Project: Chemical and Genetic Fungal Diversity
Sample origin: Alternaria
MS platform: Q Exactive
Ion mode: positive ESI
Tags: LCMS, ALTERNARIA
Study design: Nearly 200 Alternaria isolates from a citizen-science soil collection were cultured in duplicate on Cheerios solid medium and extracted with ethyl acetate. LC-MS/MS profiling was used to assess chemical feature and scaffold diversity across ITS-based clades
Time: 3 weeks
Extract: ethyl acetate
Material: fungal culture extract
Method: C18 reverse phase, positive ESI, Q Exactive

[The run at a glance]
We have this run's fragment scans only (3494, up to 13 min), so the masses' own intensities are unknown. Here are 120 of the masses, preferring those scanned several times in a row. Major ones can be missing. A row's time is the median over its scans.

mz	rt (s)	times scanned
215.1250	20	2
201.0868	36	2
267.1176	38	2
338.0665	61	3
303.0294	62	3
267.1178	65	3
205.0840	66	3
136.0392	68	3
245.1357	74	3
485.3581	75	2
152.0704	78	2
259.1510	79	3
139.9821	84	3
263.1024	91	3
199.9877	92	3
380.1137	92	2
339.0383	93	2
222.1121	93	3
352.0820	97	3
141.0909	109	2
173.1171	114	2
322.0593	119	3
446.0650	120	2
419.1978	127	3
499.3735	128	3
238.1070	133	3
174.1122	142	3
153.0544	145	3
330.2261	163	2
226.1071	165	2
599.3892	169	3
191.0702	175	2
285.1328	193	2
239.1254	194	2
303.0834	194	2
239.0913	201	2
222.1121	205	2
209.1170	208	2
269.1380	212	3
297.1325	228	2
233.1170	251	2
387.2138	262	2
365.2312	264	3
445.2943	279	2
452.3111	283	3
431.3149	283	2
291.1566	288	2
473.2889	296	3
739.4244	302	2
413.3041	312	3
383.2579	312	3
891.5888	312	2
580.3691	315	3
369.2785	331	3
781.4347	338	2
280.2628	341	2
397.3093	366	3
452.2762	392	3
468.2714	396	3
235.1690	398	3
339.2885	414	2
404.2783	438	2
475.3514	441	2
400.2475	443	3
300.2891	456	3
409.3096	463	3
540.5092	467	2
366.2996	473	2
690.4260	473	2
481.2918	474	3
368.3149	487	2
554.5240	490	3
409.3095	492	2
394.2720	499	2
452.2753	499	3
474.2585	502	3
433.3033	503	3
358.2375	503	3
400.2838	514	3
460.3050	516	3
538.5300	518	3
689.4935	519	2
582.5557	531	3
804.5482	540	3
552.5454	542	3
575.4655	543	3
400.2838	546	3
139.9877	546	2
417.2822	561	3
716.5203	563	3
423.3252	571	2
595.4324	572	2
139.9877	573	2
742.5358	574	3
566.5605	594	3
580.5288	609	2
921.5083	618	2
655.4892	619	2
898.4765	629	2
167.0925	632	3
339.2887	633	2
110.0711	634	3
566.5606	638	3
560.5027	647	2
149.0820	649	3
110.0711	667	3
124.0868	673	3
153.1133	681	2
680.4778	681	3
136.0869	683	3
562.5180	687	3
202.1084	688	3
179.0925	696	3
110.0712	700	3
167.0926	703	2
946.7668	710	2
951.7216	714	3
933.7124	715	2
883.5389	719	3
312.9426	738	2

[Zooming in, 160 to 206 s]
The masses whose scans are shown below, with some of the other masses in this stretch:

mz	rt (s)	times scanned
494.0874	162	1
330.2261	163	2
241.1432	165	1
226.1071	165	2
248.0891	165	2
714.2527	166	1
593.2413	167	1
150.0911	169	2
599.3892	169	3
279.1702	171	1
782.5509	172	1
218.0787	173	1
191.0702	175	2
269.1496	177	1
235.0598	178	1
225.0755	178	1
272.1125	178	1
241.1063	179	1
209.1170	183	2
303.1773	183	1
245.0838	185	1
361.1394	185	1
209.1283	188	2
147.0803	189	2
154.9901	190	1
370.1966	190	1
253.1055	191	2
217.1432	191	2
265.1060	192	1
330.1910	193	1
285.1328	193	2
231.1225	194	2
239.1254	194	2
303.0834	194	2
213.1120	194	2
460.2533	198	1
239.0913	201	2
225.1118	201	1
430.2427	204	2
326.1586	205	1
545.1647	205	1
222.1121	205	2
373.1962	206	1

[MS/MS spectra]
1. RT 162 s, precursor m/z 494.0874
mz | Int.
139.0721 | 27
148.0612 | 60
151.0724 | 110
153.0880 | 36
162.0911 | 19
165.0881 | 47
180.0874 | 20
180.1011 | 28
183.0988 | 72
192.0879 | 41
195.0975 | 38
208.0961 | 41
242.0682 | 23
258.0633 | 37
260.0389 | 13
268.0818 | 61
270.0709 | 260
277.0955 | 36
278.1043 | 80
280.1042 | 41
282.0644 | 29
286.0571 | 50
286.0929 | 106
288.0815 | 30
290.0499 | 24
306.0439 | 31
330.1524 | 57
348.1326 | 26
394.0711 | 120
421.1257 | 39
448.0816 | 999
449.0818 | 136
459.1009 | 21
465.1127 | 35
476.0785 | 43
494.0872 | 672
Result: Mass differences fit CH2O2 to 448.0816. Low-mass fragments fit 148.0612 C6H6N5+.

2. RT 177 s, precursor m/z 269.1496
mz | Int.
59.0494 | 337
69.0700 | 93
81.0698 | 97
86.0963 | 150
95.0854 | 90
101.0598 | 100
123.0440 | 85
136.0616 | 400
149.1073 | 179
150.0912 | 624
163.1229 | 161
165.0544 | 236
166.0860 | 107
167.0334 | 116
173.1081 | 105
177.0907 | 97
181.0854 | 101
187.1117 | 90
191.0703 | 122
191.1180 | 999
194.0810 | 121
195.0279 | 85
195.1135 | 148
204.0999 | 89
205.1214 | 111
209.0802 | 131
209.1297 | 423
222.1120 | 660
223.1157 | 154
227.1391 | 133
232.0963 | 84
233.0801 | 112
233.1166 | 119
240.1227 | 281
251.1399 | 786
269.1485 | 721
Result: Ion formula probably C13H21N2O4+. This scan alone may not settle the call. (p = 0.75).
Peaks:
  m/z 59.0494 C3H7O+
  m/z 69.0700 C5H9+
  m/z 81.0698 C6H9+ (loss of C7H12N2O4)
  m/z 86.0963 C5H12N+ (loss of C8H9NO4)
  m/z 95.0854 C7H11+ (loss of C6H10N2O4)
  m/z 101.0598 C5H9O2+ (loss of C8H12N2O2)
  m/z 123.0440 C7H7O2+ (loss of C6H14N2O2)
  m/z 149.1073 C9H13N2+ (loss of C4H8O4)
  m/z 150.0912 C9H12NO+ (loss of C4H9NO3)
  m/z 163.1229 C10H15N2+ (loss of C3H6O4)
  m/z 165.0544 C9H9O3+ (loss of C4H12N2O)
  m/z 166.0860 C9H12NO2+ (loss of C4H9NO2)
  m/z 167.0334 C8H7O4+ (loss of C5H14N2)
  m/z 177.0907 C11H13O2+ (loss of C2H8N2O2)
  m/z 181.0854 C10H13O3+ (loss of C3H8N2O)
  m/z 191.0703 C11H11O3+
  m/z 191.1180 C11H15N2O+ (loss of C2H6O3)
  m/z 194.0810 C10H12NO3+ (loss of C3H9NO)
  m/z 195.1135 C10H15N2O2+ (loss of C3H6O2)
  m/z 209.0802 C11H13O4+ (loss of C2H8N2)
  m/z 222.1120 C12H16NO3+ (loss of CH5NO)
  m/z 227.1391 C11H19N2O3+ (loss of C2H2O)
  m/z 240.1227 C12H18NO4+ (loss of CH3N)
  m/z 269.1485 C13H21N2O4+ precursor

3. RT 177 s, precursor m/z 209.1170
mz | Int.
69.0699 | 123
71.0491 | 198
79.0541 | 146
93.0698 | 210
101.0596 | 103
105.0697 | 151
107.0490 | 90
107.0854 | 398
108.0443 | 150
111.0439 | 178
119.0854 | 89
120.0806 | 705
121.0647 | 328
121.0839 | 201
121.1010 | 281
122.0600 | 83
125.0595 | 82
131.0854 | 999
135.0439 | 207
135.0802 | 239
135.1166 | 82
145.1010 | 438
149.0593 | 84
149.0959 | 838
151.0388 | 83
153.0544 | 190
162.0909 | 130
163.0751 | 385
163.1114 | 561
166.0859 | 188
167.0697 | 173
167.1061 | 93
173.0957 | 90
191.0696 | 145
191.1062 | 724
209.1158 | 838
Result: Precursor ion composition C12H17O3+; no structure assigned.
Peaks:
  m/z 69.0699 C5H9+ (loss of C7H8O3)
  m/z 71.0491 C4H7O+ (loss of C8H10O2)
  m/z 79.0541 C6H7+ (loss of C6H10O3)
  m/z 93.0698 C7H9+ (loss of C5H8O3)
  m/z 101.0596 C5H9O2+ (loss of C7H8O)
  m/z 105.0697 C8H9+ (loss of C4H8O3)
  m/z 107.0490 C7H7O+ (loss of C5H10O2)
  m/z 107.0854 C8H11+ (loss of C4H6O3)
  m/z 111.0439 C6H7O2+ (loss of C6H10O)
  m/z 119.0854 C9H11+ (loss of C3H6O3)
  m/z 121.0647 C8H9O+ (loss of C4H8O2)
  m/z 125.0595 C7H9O2+ (loss of C5H8O)
  m/z 131.0854 C10H11+ (loss of C2H6O3)
  m/z 135.0439 C8H7O2+ (loss of C4H10O)
  m/z 135.0802 C9H11O+ (loss of C3H6O2)
  m/z 135.1166 C10H15+ (loss of C2H2O3)
  m/z 145.1010 C11H13+ (loss of CH2O2 + H2O)
  m/z 149.0593 C9H9O2+ (loss of C3H8O)
  m/z 149.0959 C10H13O+ (loss of C2H4O2)
  m/z 151.0388 C8H7O3+ (loss of C4H10)
  m/z 153.0544 C8H9O3+ (loss of C4H8)
  m/z 163.0751 C10H11O2+ (loss of C2H6O)
  m/z 163.1114 C11H15O+ (loss of CH2O2)
  m/z 167.0697 C9H11O3+ (loss of C3H6)
  m/z 167.1061 C10H15O2+ (loss of C2H2O)
  m/z 173.0957 C12H13O+ (loss of 2 H2O)
  m/z 191.1062 C12H15O2+ (loss of H2O)
  m/z 209.1158 C12H17O3+ precursor

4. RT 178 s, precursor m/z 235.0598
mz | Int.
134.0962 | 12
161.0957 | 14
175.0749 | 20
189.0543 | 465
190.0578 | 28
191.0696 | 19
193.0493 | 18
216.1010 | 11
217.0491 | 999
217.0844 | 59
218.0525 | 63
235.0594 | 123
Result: C12H11O5+; most likely C12H10O5 as [M+H]+. No structure assigned. (p = 0.94).
Ranked candidates for C12H10O5 [M+H]+:
  Cc1cc(=O)c2c(CC(=O)O)cc(O)cc2o1: 12%
  Anhydrobrazilic Acid, COc1ccc2c(=O)c(CC(=O)O)coc2c1: 8%
  6-acetyl-5,7-dihydroxy-2-methylchromen-4-one, CC(=O)c1c(O)cc2oc(C)cc(=O)c2c1O: 4%
  none of these: 76%
Peaks:
  m/z 189.0543 C11H9O3+ (loss of CH2O2)
  m/z 217.0491 C12H9O4+ (loss of H2O)
  m/z 235.0594 C12H11O5+ precursor

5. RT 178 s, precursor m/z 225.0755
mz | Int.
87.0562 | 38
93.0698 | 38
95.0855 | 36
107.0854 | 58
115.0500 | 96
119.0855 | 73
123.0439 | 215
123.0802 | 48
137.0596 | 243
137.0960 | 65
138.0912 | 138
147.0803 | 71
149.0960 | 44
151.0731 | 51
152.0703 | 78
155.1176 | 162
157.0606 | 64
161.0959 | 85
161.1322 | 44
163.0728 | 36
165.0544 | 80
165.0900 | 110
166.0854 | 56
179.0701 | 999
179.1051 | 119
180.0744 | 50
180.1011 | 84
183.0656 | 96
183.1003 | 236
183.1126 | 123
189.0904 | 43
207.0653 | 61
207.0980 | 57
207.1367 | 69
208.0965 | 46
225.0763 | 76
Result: C11H13O5+; most likely C11H12O5 as [M+H]+. No structure assigned. (p = 0.93).
Peaks:
  m/z 107.0854 C8H11+ (loss of C3H2O5)
  m/z 119.0855 C9H11+ (loss of C2H2O5)
  m/z 123.0439 C7H7O2+ (loss of C4H6O3)
  m/z 123.0802 C8H11O+ (loss of C3H2O4)
  m/z 137.0596 C8H9O2+ (loss of C3H4O3)
  m/z 137.0960 C9H13O+ (loss of C2O4)
  m/z 147.0803 C10H11O+ (loss of CH2O4)
  m/z 165.0544 C9H9O3+ (loss of C2H4O2)
  m/z 179.0701 C10H11O3+ (loss of CH2O2)
  m/z 183.0656 C9H11O4+ (loss of C2H2O)
  m/z 207.0653 C11H11O4+ (loss of H2O)
  m/z 225.0763 C11H13O5+ precursor

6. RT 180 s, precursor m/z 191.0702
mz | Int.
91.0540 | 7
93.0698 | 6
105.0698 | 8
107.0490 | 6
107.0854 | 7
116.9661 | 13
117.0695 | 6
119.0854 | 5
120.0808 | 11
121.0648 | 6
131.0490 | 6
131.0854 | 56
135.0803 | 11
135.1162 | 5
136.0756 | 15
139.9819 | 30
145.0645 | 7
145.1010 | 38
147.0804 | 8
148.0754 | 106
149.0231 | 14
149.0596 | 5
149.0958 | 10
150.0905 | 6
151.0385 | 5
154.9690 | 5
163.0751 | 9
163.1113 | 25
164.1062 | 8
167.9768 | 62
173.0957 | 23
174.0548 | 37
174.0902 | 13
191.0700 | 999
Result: Mass differences fit C3H6 to 149.0231. Low-mass fragments fit 135.0803 C9H11O+, 131.0854 C10H11+, 121.0648 C8H9O+, 119.0854 C9H11+, 117.0695 C9H9+, 107.0490 C7H7O+, 105.0698 C8H9+, 93.0698 C7H9+, 91.0540 C7H7+.

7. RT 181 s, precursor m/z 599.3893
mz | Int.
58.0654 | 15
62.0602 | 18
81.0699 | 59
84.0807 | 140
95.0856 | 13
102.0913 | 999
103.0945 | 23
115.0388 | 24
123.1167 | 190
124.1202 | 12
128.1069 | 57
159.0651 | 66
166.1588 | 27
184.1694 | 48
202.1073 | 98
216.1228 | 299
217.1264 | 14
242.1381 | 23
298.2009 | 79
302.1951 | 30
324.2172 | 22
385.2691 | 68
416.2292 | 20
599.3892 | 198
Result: Candidate ion formulas, none certain: C31H55N2O9+, score 0.58. Assuming C31H55N2O9+: peaks explained: 385.2691 C20H37N2O5+, 298.2009 C16H28NO4+, 216.1228 C10H18NO4+, 202.1073 C9H16NO4+, 184.1694 C11H22NO+, 159.0651 C7H11O4+, 128.1069 C7H14NO+, 123.1167 C9H15+, 102.0913 C5H12NO+, 84.0807 C5H10N+, 81.0699 C6H9+.

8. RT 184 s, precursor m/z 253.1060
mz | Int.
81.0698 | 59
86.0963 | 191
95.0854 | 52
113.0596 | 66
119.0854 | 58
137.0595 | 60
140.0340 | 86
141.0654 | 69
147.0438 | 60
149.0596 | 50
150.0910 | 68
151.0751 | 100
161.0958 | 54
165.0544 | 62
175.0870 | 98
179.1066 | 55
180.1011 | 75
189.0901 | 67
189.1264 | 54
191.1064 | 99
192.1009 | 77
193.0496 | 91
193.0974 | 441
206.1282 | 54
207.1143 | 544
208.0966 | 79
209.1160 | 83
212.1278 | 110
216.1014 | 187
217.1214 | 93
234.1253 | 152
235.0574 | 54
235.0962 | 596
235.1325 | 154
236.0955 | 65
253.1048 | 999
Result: Mass differences fit H2O to 235.0962, CO2 to 209.1160, CH2O2 + H2O to 189.0901. Low-mass fragments fit 150.0910 C9H12NO+, 119.0854 C9H11+, 113.0596 C6H9O2+, 95.0854 C7H11+, 86.0963 C5H12N+, 81.0698 C6H9+.

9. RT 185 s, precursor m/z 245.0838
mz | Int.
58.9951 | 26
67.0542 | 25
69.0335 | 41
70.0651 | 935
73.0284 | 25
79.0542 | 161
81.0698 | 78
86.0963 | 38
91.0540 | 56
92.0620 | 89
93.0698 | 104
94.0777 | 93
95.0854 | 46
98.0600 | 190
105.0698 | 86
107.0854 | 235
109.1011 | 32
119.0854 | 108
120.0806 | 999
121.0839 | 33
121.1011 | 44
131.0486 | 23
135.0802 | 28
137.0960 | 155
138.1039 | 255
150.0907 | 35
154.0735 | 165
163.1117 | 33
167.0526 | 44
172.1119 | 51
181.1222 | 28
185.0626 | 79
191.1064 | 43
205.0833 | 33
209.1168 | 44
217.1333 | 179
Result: Low-mass fragments fit 137.0960 C9H13O+, 119.0854 C9H11+, 107.0854 C8H11+, 105.0698 C8H9+, 93.0698 C7H9+, 91.0540 C7H7+, 81.0698 C6H9+, 79.0542 C6H7+. Candidate ion formulas, none certain: C14H14ClN2+, score 0.43.

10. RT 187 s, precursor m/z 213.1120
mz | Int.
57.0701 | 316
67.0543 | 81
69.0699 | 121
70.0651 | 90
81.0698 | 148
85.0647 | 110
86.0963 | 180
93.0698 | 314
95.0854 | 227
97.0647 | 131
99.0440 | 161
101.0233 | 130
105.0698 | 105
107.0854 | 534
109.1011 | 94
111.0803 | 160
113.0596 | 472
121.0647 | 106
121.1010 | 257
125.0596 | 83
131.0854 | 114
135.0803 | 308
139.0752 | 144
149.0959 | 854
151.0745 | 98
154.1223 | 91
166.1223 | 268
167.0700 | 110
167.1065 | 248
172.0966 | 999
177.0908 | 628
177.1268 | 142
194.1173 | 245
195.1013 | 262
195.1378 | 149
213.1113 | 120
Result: Mass differences fit H2O to 195.1013, 2 H2O to 177.0908, CH2O2 to 167.1065, CH2O2 + H2O to 149.0959. Low-mass fragments fit 172.0966 C8H14NO3+, 149.0959 C10H13O+, 135.0803 C9H11O+, 125.0596 C7H9O2+, 121.0647 C8H9O+, 113.0596 C6H9O2+, 111.0803 C7H11O+, 109.1011 C8H13+, 107.0854 C8H11+, 105.0698 C8H9+, 101.0233 C4H5O3+, 99.0440 C5H7O2+, 97.0647 C6H9O+, 95.0854 C7H11+, 93.0698 C7H9+, 85.0647 C5H9O+, 81.0698 C6H9+, 70.0651 C4H8N+, 69.0699 C5H9+, 67.0543 C5H7+, 57.0701 C4H9+.

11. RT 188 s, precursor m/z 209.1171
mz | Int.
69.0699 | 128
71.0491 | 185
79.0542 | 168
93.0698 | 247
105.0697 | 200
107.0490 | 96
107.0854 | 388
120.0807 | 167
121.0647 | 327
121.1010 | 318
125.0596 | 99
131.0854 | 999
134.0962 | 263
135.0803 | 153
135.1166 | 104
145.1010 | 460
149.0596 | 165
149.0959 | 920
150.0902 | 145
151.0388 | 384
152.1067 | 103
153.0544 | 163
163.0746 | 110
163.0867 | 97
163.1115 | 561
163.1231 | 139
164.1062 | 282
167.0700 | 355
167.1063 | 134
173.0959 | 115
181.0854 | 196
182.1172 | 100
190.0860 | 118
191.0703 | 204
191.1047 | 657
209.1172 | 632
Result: Mass differences fit C3H6 to 167.0700, CH2O2 to 163.1115, C2H4O2 to 149.0959, CH2O2 + H2O to 145.1010. Low-mass fragments fit 163.1231 C10H15N2+, 163.1115 C11H15O+, 153.0544 C8H9O3+, 152.1067 C9H14NO+, 149.0959 C10H13O+, 145.1010 C11H13+, 135.1166 C10H15+, 135.0803 C9H11O+, 134.0962 C9H12N+, 131.0854 C10H11+, 125.0596 C7H9O2+, 121.0647 C8H9O+, 107.0854 C8H11+, 107.0490 C7H7O+, 105.0697 C8H9+, 93.0698 C7H9+, 79.0542 C6H7+, 71.0491 C4H7O+, 69.0699 C5H9+.

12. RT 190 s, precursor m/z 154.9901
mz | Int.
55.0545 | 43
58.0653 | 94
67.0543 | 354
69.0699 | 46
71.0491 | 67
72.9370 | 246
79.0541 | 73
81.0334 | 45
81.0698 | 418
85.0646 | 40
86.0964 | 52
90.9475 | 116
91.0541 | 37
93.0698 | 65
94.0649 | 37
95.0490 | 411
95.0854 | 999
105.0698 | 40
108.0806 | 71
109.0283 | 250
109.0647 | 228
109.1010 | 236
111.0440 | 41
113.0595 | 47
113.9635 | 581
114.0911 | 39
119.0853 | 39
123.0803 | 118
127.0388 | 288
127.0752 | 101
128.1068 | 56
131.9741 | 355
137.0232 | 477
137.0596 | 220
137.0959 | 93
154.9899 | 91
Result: Likely iron adduct ion: FeC4H7N2O+. This scan alone may not settle the call. (p = 0.91)

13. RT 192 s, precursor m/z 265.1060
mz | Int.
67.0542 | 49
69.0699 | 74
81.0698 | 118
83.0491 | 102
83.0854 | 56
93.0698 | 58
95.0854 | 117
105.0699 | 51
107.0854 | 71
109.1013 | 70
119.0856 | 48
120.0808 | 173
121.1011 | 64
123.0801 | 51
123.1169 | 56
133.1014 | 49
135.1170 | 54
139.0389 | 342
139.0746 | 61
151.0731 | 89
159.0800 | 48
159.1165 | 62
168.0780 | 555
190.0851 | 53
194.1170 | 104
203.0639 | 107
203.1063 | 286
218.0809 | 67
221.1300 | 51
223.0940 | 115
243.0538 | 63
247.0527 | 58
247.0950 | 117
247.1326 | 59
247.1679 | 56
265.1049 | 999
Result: Mass differences fit H2O to 247.0950. Candidate ion formulas, none certain: C14H17O5+, score 0.77. Assuming C14H17O5+: fragment formulas: 203.1063 C13H15O2+, 159.1165 C12H15+, 159.0800 C11H11O+, 139.0746 C8H11O2+, 139.0389 C7H7O3+, 135.1170 C10H15+, 133.1014 C10H13+, 123.0801 C8H11O+, 119.0856 C9H11+, 109.1013 C8H13+, 107.0854 C8H11+, 105.0699 C8H9+, 95.0854 C7H11+, 93.0698 C7H9+, 83.0854 C6H11+, 83.0491 C5H7O+, 81.0698 C6H9+, 69.0699 C5H9+, 67.0542 C5H7+.

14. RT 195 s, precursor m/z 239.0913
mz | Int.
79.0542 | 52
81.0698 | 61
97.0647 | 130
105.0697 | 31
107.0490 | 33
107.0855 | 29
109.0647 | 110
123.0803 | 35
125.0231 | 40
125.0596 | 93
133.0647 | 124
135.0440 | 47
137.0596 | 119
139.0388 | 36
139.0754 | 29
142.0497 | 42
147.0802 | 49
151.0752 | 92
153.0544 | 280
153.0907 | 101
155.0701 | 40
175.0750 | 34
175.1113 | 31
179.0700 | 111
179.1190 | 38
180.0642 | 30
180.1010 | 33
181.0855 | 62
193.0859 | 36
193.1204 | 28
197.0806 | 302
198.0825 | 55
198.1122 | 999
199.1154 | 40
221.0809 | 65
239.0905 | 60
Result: C12H15O5+; most likely C12H14O5 as [M+H]+. No structure assigned. This scan alone may not settle the call. (p = 0.77).
Peaks:
  m/z 79.0542 C6H7+ (loss of C6H8O5)
  m/z 81.0698 C6H9+ (loss of C6H6O5)
  m/z 97.0647 C6H9O+ (loss of C6H6O4)
  m/z 109.0647 C7H9O+ (loss of C5H6O4)
  m/z 125.0596 C7H9O2+ (loss of C5H6O3)
  m/z 133.0647 C9H9O+ (loss of C3H6O4)
  m/z 135.0440 C8H7O2+ (loss of C4H8O3)
  m/z 137.0596 C8H9O2+ (loss of C4H6O3)
  m/z 147.0802 C10H11O+ (loss of C2H4O4)
  m/z 151.0752 C9H11O2+ (loss of C3H4O3)
  m/z 153.0544 C8H9O3+ (loss of C4H6O2)
  m/z 153.0907 C9H13O2+ (loss of C3H2O3)
  m/z 179.0700 C10H11O3+ (loss of C2H4O2)
  m/z 181.0855 C10H13O3+ (loss of C2H2O2)
  m/z 197.0806 C10H13O4+ (loss of C2H2O)
  m/z 221.0809 C12H13O4+ (loss of H2O)
  m/z 239.0905 C12H15O5+ precursor

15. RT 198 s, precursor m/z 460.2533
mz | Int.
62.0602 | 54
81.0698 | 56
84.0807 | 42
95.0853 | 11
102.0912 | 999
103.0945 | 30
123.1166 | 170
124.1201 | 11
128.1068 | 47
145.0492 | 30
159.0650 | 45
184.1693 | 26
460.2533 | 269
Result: Ion formula probably C22H38NO9+. This scan alone may not settle the call. (p = 0.77).
Peaks:
  m/z 62.0602 C2H8NO+
  m/z 81.0698 C6H9+
  m/z 84.0807 C5H10N+
  m/z 102.0912 C5H12NO+
  m/z 123.1166 C9H15+
  m/z 128.1068 C7H14NO+
  m/z 159.0650 C7H11O4+
  m/z 460.2533 C22H38NO9+ precursor

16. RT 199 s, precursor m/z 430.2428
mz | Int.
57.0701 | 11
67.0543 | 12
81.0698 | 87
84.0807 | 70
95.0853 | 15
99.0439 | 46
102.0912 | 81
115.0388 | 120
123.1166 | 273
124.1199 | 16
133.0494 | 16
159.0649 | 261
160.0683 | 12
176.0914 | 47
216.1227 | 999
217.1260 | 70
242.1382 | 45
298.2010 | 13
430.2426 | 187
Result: Likely COC(=O)CCC(=O)OCCN1C(C)(C)CC(OC(=O)CCC(=O)OC)CC1(C)C (C21H35NO8, [M+H]+). (p = 0.78).
Ranked candidates for C21H35NO8 [M+H]+:
  COC(=O)CCC(=O)OCCN1C(C)(C)CC(OC(=O)CCC(=O)OC)CC1(C)C: 78%
  none of these: 22%
Peaks:
  m/z 81.0698 C6H9+
  m/z 84.0807 C5H10N+ tetrahydropyridinium (piperidine type)
  m/z 99.0439 C5H7O2+
  m/z 102.0912 C5H12NO+
  m/z 115.0388 C5H7O3+ (*C(=O)CCC(=O)OC)
  m/z 123.1166 C9H15+
  m/z 159.0649 C7H11O4+ (*CCOC(=O)CCC(=O)OC)
  m/z 176.0914 C7H14NO4+
  m/z 216.1227 C10H18NO4+
  m/z 242.1382 C12H20NO4+ (loss of C9H16O4)
  m/z 430.2426 C21H36NO8+ precursor

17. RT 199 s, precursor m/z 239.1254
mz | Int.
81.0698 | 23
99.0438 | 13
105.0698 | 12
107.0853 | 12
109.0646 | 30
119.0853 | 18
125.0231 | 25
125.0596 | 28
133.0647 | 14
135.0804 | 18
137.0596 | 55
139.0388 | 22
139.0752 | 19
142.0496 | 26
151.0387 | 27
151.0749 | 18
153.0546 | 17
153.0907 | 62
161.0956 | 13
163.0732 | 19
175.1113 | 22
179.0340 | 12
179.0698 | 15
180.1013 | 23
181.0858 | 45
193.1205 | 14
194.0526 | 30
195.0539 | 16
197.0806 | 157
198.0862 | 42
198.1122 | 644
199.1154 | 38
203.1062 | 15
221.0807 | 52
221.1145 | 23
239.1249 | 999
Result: Ion formula probably C11H20NaO4+. Another ion of the same compound would help confirm this.

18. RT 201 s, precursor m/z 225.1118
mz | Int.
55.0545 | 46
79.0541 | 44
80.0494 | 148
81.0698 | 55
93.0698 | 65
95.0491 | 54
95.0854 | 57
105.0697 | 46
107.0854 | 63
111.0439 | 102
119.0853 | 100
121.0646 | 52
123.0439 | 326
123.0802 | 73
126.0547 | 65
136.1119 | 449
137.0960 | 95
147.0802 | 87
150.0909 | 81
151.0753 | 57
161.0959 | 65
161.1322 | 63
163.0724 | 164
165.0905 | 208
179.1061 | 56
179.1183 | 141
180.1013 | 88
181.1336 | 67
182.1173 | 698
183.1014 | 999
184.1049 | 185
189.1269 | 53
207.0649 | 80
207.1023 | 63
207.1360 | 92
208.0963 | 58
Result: Ion formula C12H17O4+; adduct and structure open. This scan alone may not settle the call.

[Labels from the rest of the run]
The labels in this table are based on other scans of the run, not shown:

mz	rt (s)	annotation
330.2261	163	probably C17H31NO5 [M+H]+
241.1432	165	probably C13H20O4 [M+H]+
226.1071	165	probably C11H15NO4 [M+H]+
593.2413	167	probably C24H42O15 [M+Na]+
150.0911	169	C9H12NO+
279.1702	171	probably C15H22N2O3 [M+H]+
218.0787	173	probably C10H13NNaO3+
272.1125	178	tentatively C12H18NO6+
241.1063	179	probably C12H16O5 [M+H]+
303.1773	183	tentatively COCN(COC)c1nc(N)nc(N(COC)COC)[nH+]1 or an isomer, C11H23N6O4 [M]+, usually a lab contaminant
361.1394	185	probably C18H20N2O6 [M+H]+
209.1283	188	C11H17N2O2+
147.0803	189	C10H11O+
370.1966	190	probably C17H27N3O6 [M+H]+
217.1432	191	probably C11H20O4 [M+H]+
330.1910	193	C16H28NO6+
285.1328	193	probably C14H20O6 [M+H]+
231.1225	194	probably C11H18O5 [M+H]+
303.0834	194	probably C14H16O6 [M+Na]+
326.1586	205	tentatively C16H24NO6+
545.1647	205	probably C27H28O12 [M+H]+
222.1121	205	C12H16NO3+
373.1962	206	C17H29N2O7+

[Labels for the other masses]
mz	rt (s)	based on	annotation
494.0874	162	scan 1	unknown
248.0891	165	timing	probably [M+Na]+ of the molecule that gives 226.1071 (C11H15NO4)
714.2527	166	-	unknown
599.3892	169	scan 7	unknown
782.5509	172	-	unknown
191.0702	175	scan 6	unknown
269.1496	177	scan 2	tentatively C13H21N2O4+
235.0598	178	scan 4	probably C12H10O5 [M+H]+
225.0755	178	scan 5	probably C11H12O5 [M+H]+
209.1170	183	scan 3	C12H17O3+
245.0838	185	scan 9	unknown
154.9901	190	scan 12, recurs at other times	probably an iron adduct ion (perhaps background, or a peak's tail)
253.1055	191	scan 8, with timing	probably [M+Na]+ of the molecule that gives 231.1225 (C11H18O5)
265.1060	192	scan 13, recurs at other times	unknown (perhaps background, or a peak's tail)
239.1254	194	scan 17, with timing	probably [M+Na]+ of the molecule that gives 217.1432 (C11H20O4)
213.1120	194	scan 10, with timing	probably [M+H-H2O]+ of the molecule that gives 231.1225 (C11H18O5)
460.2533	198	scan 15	tentatively C22H38NO9+
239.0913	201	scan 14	probably C12H14O5 [M+H]+
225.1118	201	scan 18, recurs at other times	probably C12H17O4+ (perhaps background, or a peak's tail)
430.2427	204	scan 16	likely COC(=O)CCC(=O)OCCN1C(C)(C)CC(OC(=O)CCC(=O)OC)CC1(C)C, C21H35NO8 [M+H]+, usually a lab contaminant

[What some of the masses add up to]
- At 165 s, 2 masses probably come from one molecule, C11H15NO4: 226.1071 [M+H]+ and 248.0891 [M+Na]+.
- At 191 s, 2 masses probably come from one molecule, C11H20O4: 217.1432 [M+H]+ and 239.1254 [M+Na]+.
- At 194 s, 3 masses probably come from one molecule, C11H18O5: 231.1225 [M+H]+, 253.1055 [M+Na]+ and 213.1120 [M+H-H2O]+.